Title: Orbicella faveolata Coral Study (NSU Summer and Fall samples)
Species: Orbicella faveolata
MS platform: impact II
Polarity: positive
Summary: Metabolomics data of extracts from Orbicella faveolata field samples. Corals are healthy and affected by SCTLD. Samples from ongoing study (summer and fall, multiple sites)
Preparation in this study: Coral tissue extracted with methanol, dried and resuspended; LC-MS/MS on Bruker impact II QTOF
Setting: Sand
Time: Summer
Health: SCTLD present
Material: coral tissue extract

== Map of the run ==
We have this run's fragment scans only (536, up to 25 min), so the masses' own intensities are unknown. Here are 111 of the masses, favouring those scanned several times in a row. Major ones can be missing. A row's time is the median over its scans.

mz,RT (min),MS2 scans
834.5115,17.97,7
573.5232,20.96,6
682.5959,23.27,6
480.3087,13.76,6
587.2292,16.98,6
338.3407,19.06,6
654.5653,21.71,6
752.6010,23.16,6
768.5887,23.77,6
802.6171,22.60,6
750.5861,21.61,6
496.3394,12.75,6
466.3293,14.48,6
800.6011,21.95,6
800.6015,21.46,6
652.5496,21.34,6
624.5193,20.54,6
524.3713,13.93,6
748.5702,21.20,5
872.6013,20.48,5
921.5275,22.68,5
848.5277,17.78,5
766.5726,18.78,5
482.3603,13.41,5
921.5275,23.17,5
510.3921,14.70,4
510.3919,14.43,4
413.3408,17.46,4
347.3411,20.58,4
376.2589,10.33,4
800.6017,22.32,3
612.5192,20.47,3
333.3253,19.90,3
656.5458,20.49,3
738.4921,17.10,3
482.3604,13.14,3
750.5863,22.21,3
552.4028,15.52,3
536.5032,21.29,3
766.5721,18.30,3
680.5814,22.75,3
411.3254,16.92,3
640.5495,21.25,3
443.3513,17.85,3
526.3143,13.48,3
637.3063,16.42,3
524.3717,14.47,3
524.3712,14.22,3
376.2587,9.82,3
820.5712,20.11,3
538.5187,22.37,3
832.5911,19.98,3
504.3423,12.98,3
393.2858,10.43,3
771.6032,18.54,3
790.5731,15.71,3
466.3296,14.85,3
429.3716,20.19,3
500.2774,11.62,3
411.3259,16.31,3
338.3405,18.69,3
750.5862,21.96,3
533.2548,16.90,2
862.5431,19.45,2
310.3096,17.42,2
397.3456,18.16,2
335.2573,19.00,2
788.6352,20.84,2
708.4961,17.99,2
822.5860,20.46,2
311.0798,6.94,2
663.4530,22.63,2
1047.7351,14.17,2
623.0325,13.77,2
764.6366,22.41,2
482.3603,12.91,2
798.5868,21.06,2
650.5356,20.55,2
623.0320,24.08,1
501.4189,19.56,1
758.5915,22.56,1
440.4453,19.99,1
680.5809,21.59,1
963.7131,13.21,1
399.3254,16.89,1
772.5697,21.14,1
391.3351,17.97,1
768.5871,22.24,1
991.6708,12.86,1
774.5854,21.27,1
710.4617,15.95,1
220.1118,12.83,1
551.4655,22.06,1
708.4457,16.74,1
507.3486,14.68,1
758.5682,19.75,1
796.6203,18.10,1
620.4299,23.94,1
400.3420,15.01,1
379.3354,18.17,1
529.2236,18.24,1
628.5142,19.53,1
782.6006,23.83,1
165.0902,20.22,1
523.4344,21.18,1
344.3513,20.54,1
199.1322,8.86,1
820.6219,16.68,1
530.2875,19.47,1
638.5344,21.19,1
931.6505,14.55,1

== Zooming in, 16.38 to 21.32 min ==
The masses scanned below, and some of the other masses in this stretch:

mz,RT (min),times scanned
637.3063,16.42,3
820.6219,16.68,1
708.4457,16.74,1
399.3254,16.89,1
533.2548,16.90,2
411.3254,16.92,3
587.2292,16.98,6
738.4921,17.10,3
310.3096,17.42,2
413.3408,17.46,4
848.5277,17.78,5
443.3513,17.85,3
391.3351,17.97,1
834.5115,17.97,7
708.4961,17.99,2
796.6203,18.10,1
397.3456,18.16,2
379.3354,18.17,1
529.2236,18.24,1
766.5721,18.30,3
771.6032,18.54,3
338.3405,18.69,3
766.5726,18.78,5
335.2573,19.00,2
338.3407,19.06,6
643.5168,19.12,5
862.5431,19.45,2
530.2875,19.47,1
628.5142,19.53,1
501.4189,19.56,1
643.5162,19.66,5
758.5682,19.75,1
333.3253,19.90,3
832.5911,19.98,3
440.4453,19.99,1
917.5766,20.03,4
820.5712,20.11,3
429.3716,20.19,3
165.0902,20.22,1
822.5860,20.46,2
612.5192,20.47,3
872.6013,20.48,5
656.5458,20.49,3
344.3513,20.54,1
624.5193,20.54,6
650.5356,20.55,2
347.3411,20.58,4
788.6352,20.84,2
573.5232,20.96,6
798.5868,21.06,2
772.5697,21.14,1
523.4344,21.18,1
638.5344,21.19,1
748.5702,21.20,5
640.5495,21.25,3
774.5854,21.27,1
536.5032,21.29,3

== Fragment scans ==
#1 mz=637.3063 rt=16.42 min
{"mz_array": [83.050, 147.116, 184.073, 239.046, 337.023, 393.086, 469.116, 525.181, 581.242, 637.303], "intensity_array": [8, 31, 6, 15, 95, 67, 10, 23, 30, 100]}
Tentatively CC(C)(C)c1ccc(OP2(=O)OCC3(CO2)COP(=O)(Oc2ccc(C(C)(C)C)cc2C(C)(C)C)OC3)c(C(C)(C)C)c1 (C33H50O8P2, [M+H]+).
Peak formulas, by exact mass:
- 637.303 C33H51O8P2+ (precursor)
- 581.242 C29H43O8P2+
- 525.181 C25H35O8P2+
- 469.116 C21H27O8P2+
- 393.086 C15H23O8P2+
- 337.023 C11H15O8P2+
- 147.116 C11H15+
- 83.050 C5H7O+
Candidates for C33H50O8P2 [M+H]+, with the chance of each:
- 63% CC(C)(C)c1ccc(OP2(=O)OCC3(CO2)COP(=O)(Oc2ccc(C(C)(C)C)cc2C(C)(C)C)OC3)c(C(C)(C)C)c1
- 37% other

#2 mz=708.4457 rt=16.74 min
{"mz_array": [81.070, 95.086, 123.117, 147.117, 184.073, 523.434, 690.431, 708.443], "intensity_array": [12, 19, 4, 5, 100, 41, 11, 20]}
A weak lead: PS 29:1;O, C35H66NO11P, [M+H]+.
Peak formulas, by exact mass:
- 708.443 C35H67NO11P+ (precursor)
- 690.431 C35H65NO10P+
- 523.434 C32H59O5+
- 147.117 C11H15+
- 123.117 C9H15+
- 95.086 C7H11+
- 81.070 C6H9+

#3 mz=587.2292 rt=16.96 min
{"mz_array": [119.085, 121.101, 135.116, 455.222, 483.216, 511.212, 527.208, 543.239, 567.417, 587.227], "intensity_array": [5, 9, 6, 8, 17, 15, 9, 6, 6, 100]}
Ion formula probably C35H31N4O5+. This scan alone may not settle the call.
Peak formulas, by exact mass:
- 587.227 C35H31N4O5+ (precursor)
- 543.239 C34H31N4O3+
- 527.208 C33H27N4O3+
- 511.212 C33H27N4O2+
- 135.116 C10H15+
- 121.101 C9H13+
- 119.085 C9H11+
Candidates for C35H30N4O5 [M+H]+, with the chance of each:
- 23% C=CC1=C(C)c2cc3[nH]c(c(C=CC(=O)O)c3C)c3c4nc(cc5[nH]c(cc1n2)c(C)c5C=C)C(C)=C4C(=O)C3C(=O)OC
- 77% other

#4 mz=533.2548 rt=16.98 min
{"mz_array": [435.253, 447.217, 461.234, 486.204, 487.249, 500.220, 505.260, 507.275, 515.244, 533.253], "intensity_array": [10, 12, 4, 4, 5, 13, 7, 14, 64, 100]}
Ion C33H33N4O3+, likely [M+H]+ of C33H32N4O3; structure open. Likely class: Tetrapyrroles and derivatives. This scan alone may not settle the call.
Peak formulas, by exact mass:
- 533.253 C33H33N4O3+ (precursor)
- 515.244 C33H31N4O2+
- 505.260 C32H33N4O2+
- 500.220 C32H28N4O2+•
- 487.249 C32H31N4O+
- 461.234 C30H29N4O+
- 447.217 C29H27N4O+
- 435.253 C29H31N4+

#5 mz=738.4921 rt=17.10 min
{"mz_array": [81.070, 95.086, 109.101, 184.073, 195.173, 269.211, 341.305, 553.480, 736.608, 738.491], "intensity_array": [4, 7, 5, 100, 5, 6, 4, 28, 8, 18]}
Small ions: 109.101 C8H13+, 95.086 C7H11+. No formula scored well. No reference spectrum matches.

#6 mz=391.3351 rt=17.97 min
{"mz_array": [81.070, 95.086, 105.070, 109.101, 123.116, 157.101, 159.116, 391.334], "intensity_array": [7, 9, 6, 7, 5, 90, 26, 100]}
Ion formula probably C29H43+. Another ion of the same compound would help confirm this.
Peak formulas, by exact mass:
- 391.334 C29H43+ (precursor)
- 159.116 C12H15+
- 157.101 C12H13+
- 123.116 C9H15+
- 109.101 C8H13+
- 105.070 C8H9+
- 95.086 C7H11+
- 81.070 C6H9+

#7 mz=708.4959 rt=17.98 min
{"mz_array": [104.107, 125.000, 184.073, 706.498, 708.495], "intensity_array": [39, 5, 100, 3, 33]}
A weak lead: LPC 32:6, C40H70NO7P, [M+H]+.
Peak formulas, by exact mass:
- 708.495 C40H71NO7P+ (precursor)
- 125.000 C2H6O4P+
- 104.107 C5H14NO+

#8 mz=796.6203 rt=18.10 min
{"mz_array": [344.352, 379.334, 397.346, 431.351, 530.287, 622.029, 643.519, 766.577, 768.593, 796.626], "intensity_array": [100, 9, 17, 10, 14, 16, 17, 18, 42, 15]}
Ion formula probably C46H87NO7P+.
Peak formulas, by exact mass:
- 796.626 C46H87NO7P+ (precursor)
- 768.593 C44H83NO7P+
- 766.577 C44H81NO7P+
- 431.351 C28H47O3+
- 397.346 C28H45O+
- 344.352 C21H46NO2+

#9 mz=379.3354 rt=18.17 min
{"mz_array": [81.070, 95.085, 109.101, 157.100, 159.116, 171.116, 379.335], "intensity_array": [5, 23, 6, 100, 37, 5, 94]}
Ion formula probably C28H43+.
Peak formulas, by exact mass:
- 379.335 C28H43+ (precursor)
- 171.116 C13H15+
- 157.100 C12H13+
- 109.101 C8H13+
- 95.085 C7H11+
- 81.070 C6H9+
Candidates, with the chance of each:
- 7% Cc1c2c(cc3c1CCC1(C)C3CCC1C(C)CCC(C)C(C)C)CC(O)CC2 as [M+H-H2O]+
- 6% Cc1c2c(cc3c1CCC1(C)C3CCC1C(C)CCC(C)C(C)C)CCC=C2 as [M+H]+
- 87% other

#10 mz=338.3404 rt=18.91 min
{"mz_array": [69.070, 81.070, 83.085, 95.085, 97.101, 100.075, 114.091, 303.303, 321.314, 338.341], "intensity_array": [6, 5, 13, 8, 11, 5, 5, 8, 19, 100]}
Ion C22H44NO+, likely [M+H]+ of C22H43NO; structure open. Likely class: Fatty Acyls.
Peak formulas, by exact mass:
- 338.341 C22H44NO+ (precursor)
- 321.314 C22H41O+
- 303.303 C22H39+
- 114.091 C6H12NO+
- 100.075 C5H10NO+
- 97.101 C7H13+
- 95.085 C7H11+
- 83.085 C6H11+
- 81.070 C6H9+
- 69.070 C5H9+

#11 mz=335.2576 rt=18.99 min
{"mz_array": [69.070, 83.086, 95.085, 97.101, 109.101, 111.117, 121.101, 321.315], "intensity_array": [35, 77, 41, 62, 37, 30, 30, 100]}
The ion is C21H35O3+. This scan alone may not settle the call.
Peak formulas, by exact mass:
- 121.101 C9H13+
- 111.117 C8H15+
- 109.101 C8H13+
- 97.101 C7H13+
- 95.085 C7H11+
- 83.086 C6H11+
- 69.070 C5H9+
Candidates for C21H34O3 [M+H]+, with the chance of each:
- 6% 3-[(Z)-hexadec-7-enyl]-4-methylfuran-2,5-dione, CCCCCCCCC=CCCCCCCC1=C(C)C(=O)OC1=O
- 5% CCCC(C)CC(C)CC(C)C=C(C)c1oc(=O)c(C)c(O)c1C
- 89% other

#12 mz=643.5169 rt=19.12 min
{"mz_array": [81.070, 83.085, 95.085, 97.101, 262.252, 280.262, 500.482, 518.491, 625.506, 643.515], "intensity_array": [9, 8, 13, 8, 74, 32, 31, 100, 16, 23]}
Ion C36H72N2O5P+, likely [M+H]+ of C36H71N2O5P; structure open.
Peak formulas, by exact mass:
- 643.515 C36H72N2O5P+ (precursor)
- 625.506 C36H70N2O4P+
- 518.491 C34H64NO2+
- 500.482 C34H62NO+
- 280.262 C18H34NO+
- 262.252 C18H32N+
- 97.101 C7H13+
- 95.085 C7H11+
- 83.085 C6H11+
- 81.070 C6H9+
Candidates for C36H71N2O5P [M+H]+, with the chance of each:
- 57% CCCCCCCCCC=CCCC=CC(O)C(COP(=O)(O)CCN)NC(=O)CCCCCCCCCCCCCCC
- 43% other

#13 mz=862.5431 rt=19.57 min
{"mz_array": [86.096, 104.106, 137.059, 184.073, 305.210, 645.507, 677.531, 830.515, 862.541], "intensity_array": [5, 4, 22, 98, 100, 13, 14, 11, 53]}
Ion formula probably C44H81NO13P+.
Peak formulas, by exact mass:
- 862.541 C44H81NO13P+ (precursor)
- 830.515 C43H77NO12P+
- 677.531 C41H74O5P+
- 645.507 C40H69O6+
- 305.210 C19H29O3+
- 137.059 C8H9O2+
- 104.106 C5H14NO+
- 86.096 C5H12N+
Candidates for C44H80NO13P [M+H]+, with the chance of each:
- 7% CCCCCCCCCCCCCCCCCC(=O)OCC(COP(=O)(O)OCC(N)C(=O)O)OC(=O)CCCCCCC1C(O)CC(=O)C1C=CC(O)CCCCC
- 5% CCCCCCCCCCCCCCCCCC(=O)OC(COC(=O)CCCCCCC1C(=O)CC(O)C1C=CC(O)CCCCC)COP(=O)(O)OCC(N)C(=O)O
- 88% other

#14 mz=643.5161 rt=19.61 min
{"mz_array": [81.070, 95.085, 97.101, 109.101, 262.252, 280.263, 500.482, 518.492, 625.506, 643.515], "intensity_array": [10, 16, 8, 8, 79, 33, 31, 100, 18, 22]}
Ion C36H72N2O5P+, likely [M+H]+ of C36H71N2O5P; structure open.
Peak formulas, by exact mass:
- 643.515 C36H72N2O5P+ (precursor)
- 625.506 C36H70N2O4P+
- 518.492 C34H64NO2+
- 500.482 C34H62NO+
- 280.263 C18H34NO+
- 262.252 C18H32N+
- 109.101 C8H13+
- 97.101 C7H13+
- 95.085 C7H11+
- 81.070 C6H9+
Candidates for C36H71N2O5P [M+H]+, with the chance of each:
- 57% CCCCCCCCCC=CCCC=CC(O)C(COP(=O)(O)CCN)NC(=O)CCCCCCCCCCCCCCC
- 43% other

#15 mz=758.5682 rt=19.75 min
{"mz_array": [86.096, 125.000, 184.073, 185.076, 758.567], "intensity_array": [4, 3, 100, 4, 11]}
A weak lead: PC 34:2, C42H80NO8P, [M+H]+.

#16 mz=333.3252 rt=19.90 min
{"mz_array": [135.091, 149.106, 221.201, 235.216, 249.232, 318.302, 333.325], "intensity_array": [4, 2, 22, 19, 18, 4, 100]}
Ion C22H41N2+, likely [M+H]+ of C22H40N2; structure open. This scan alone may not settle the call.
Peak formulas, by exact mass:
- 333.325 C22H41N2+ (precursor)
- 318.302 C21H38N2+•
- 249.232 C16H29N2+
- 235.216 C15H27N2+
- 221.201 C14H25N2+
- 135.091 C8H11N2+
Candidates for C22H40N2 [M+H]+, with the chance of each:
- 15% 2,3-dimethyl-5,6-dioctylpyrazine, CCCCCCCCc1nc(C)c(C)nc1CCCCCCCC
- 10% 2,5-dimethyl-3,6-dioctylpyrazine, CCCCCCCCc1nc(C)c(CCCCCCCC)nc1C
- 6% 2,6-dimethyl-3,5-dioctylpyrazine, CCCCCCCCc1nc(CCCCCCCC)c(C)nc1C
- 4% 2,5-dimethyl-4,6-dioctylpyrimidine, CCCCCCCCc1nc(C)nc(CCCCCCCC)c1C
- 65% other

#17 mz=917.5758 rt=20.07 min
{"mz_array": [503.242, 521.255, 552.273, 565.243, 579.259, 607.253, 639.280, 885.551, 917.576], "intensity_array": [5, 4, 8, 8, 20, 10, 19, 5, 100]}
Ion C56H77N4O7+, likely [M+H]+ of C56H76N4O7; structure open. Likely class: Tetrapyrroles and derivatives. This scan alone may not settle the call.
Peak formulas, by exact mass:
- 917.576 C56H77N4O7+ (precursor)
- 885.551 C55H73N4O6+
- 639.280 C36H39N4O7+
- 607.253 C35H35N4O6+
- 579.259 C34H35N4O5+
- 565.243 C33H33N4O5+
Candidates for C56H76N4O7 [M+H]+, with the chance of each:
- 29% C=Cc1c(C)c2cc3nc(c4c5nc(cc6[nH]c(cc1[nH]2)c(C)c6CC)C(C)=C5C(=O)OC4(OC)C(=O)OC)C(CCC(=O)OCC=C(C)CCCC(C)CCCC(C)CCCC(C)C)C3C
- 20% C=Cc1c2[nH]c(c1C)C=C1N=C(C(=C(O)C(=O)OC)C3=NC(=CC4=NC(=C2)C(C)=C4CC)C(C)=C3C(=O)OC)C(CCC(=O)OCC=C(C)CCCC(C)CCCC(C)CCCC(C)C)C1C
- 51% other

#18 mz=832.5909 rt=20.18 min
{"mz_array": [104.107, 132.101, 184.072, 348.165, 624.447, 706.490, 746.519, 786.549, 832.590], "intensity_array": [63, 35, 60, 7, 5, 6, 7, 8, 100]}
Precursor loses C2H6O to 786.549. Small ions: 104.107 C5H14NO+. No formula scored well. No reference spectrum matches.

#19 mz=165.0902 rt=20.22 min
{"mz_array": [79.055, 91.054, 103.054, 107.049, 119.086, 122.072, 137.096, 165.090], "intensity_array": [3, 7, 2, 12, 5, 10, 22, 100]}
Ion C10H13O2+, likely [M+H]+ of C10H12O2; structure open.
Peak formulas, by exact mass:
- 165.090 C10H13O2+ (precursor)
- 137.096 C9H13O+
- 122.072 C8H10O+•
- 119.086 C9H11+
- 107.049 C7H7O+
- 103.054 C8H7+
- 91.054 C7H7+
- 79.055 C6H7+

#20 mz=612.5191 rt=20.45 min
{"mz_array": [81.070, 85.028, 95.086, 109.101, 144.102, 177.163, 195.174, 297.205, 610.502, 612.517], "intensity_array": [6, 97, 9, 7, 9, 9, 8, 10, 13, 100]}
Tentative formulas, best first: C36H70NO6+, score 0.89. If C36H70NO6+: assigned product ions: 297.205 C17H29O4+, 195.174 C13H23O+, 177.163 C13H21+, 109.101 C8H13+, 95.086 C7H11+, 85.028 C4H5O2+, 81.070 C6H9+. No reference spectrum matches.

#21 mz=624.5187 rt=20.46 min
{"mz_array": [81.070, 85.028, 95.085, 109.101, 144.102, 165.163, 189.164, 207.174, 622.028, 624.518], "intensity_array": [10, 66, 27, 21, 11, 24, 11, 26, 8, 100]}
Tentative formulas, best first: C37H70NO6+, score 0.69. If C37H70NO6+: fragment formulas: 207.174 C14H23O+, 189.164 C14H21+, 165.163 C12H21+, 109.101 C8H13+, 95.085 C7H11+, 85.028 C4H5O2+, 81.070 C6H9+. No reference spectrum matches.

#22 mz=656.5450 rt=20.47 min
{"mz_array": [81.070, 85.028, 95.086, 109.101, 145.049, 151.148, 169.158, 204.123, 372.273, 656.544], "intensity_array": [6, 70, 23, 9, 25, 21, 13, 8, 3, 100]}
Small ions: 151.148 C11H19+, 109.101 C8H13+, 95.086 C7H11+, 85.028 C4H5O2+, 81.070 C6H9+. No formula scored well. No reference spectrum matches.

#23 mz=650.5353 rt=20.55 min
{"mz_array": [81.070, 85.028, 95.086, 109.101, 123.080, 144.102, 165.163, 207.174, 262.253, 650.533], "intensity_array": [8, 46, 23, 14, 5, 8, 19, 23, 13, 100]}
Tentative formulas, best first: C39H72NO6+, score 0.80. If C39H72NO6+: assigned product ions: 262.253 C18H32N+, 207.174 C14H23O+, 165.163 C12H21+, 123.080 C8H11O+, 109.101 C8H13+, 95.086 C7H11+, 85.028 C4H5O2+, 81.070 C6H9+. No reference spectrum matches.

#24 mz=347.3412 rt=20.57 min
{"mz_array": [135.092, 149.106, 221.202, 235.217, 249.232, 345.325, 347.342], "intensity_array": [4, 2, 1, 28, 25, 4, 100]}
Ion formula probably C23H43N2+.
Peak formulas, by exact mass:
- 347.342 C23H43N2+ (precursor)
- 249.232 C16H29N2+
- 235.217 C15H27N2+
- 135.092 C8H11N2+

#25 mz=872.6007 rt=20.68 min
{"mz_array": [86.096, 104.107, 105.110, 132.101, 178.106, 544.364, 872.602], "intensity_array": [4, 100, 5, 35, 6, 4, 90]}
Ion formula probably C54H82NO8+.
Peak formulas, by exact mass:
- 872.602 C54H82NO8+ (precursor)
- 544.364 C32H50NO6+
- 132.101 C6H14NO2+
- 104.107 C5H14NO+

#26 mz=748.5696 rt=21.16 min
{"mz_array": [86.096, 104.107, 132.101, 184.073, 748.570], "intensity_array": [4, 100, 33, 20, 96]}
Ion formula probably C44H78NO8+.
Peak formulas, by exact mass:
- 748.570 C44H78NO8+ (precursor)
- 132.101 C6H14NO2+
- 104.107 C5H14NO+
- 86.096 C5H12N+

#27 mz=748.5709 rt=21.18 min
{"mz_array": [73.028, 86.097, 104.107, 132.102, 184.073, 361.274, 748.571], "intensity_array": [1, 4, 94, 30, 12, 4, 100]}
Ion formula probably C44H78NO8+.
Peak formulas, by exact mass:
- 748.571 C44H78NO8+ (precursor)
- 361.274 C23H37O3+
- 132.102 C6H14NO2+
- 104.107 C5H14NO+
- 86.097 C5H12N+

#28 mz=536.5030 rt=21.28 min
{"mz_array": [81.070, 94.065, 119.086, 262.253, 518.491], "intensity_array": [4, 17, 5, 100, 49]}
Ion C34H66NO3+, likely [M+H]+ of C34H65NO3; structure open.
Peak formulas, by exact mass:
- 518.491 C34H64NO2+
- 262.253 C18H32N+
- 119.086 C9H11+
- 94.065 C6H8N+

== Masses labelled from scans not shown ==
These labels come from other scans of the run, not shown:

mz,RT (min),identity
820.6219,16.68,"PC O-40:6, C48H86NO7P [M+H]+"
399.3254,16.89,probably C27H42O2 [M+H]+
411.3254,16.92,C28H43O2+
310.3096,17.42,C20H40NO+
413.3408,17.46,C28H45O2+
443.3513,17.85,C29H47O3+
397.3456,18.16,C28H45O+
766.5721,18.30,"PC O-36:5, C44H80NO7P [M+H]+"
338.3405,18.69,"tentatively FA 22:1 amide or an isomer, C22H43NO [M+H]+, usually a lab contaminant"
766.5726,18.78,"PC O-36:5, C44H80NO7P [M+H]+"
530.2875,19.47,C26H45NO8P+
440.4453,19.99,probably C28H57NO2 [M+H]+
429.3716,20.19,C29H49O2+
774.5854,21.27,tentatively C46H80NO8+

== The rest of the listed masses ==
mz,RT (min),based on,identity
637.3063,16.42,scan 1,"tentatively CC(C)(C)c1ccc(OP2(=O)OCC3(CO2)COP(=O)(Oc2ccc(C(C)(C)C)cc2C(C)(C)C)OC3)c(C(C)(C)C)c1, C33H50O8P2 [M+H]+, usually a lab contaminant"
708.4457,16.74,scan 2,"tentatively PS 29:1;O, C35H66NO11P [M+H]+"
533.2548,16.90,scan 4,probably C33H32N4O3 [M+H]+
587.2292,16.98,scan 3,tentatively C35H31N4O5+
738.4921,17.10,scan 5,unknown
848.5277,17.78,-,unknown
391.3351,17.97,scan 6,tentatively C29H43+
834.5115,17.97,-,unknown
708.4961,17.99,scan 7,"tentatively LPC 32:6, C40H70NO7P [M+H]+"
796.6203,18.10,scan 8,tentatively C46H87NO7P+
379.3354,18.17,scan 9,tentatively C28H43+
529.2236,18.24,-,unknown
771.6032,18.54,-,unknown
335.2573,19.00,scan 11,probably C21H35O3+
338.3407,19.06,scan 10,probably C22H43NO [M+H]+
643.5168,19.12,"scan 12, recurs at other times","probably C36H71N2O5P [M+H]+ (perhaps background, or a peak's tail)"
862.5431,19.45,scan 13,tentatively C44H81NO13P+
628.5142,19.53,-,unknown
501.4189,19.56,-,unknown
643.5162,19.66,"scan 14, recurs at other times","probably C36H71N2O5P [M+H]+ (perhaps background, or a peak's tail)"
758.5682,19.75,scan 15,"tentatively PC 34:2, C42H80NO8P [M+H]+"
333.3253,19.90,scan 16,probably C22H40N2 [M+H]+
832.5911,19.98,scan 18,unknown
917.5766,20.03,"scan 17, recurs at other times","probably C56H76N4O7 [M+H]+ (perhaps background, or a peak's tail)"
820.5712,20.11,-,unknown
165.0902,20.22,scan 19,probably C10H12O2 [M+H]+
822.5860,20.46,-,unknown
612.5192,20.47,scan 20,unknown
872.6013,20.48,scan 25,tentatively C54H82NO8+
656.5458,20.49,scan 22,unknown
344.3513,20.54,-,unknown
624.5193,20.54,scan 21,unknown
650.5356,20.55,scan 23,unknown
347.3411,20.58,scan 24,tentatively C23H43N2+
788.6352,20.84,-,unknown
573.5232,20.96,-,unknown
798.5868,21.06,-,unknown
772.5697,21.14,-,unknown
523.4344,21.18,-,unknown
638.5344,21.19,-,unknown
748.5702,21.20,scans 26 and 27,tentatively C44H78NO8+
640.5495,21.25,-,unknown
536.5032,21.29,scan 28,probably C34H65NO3 [M+H]+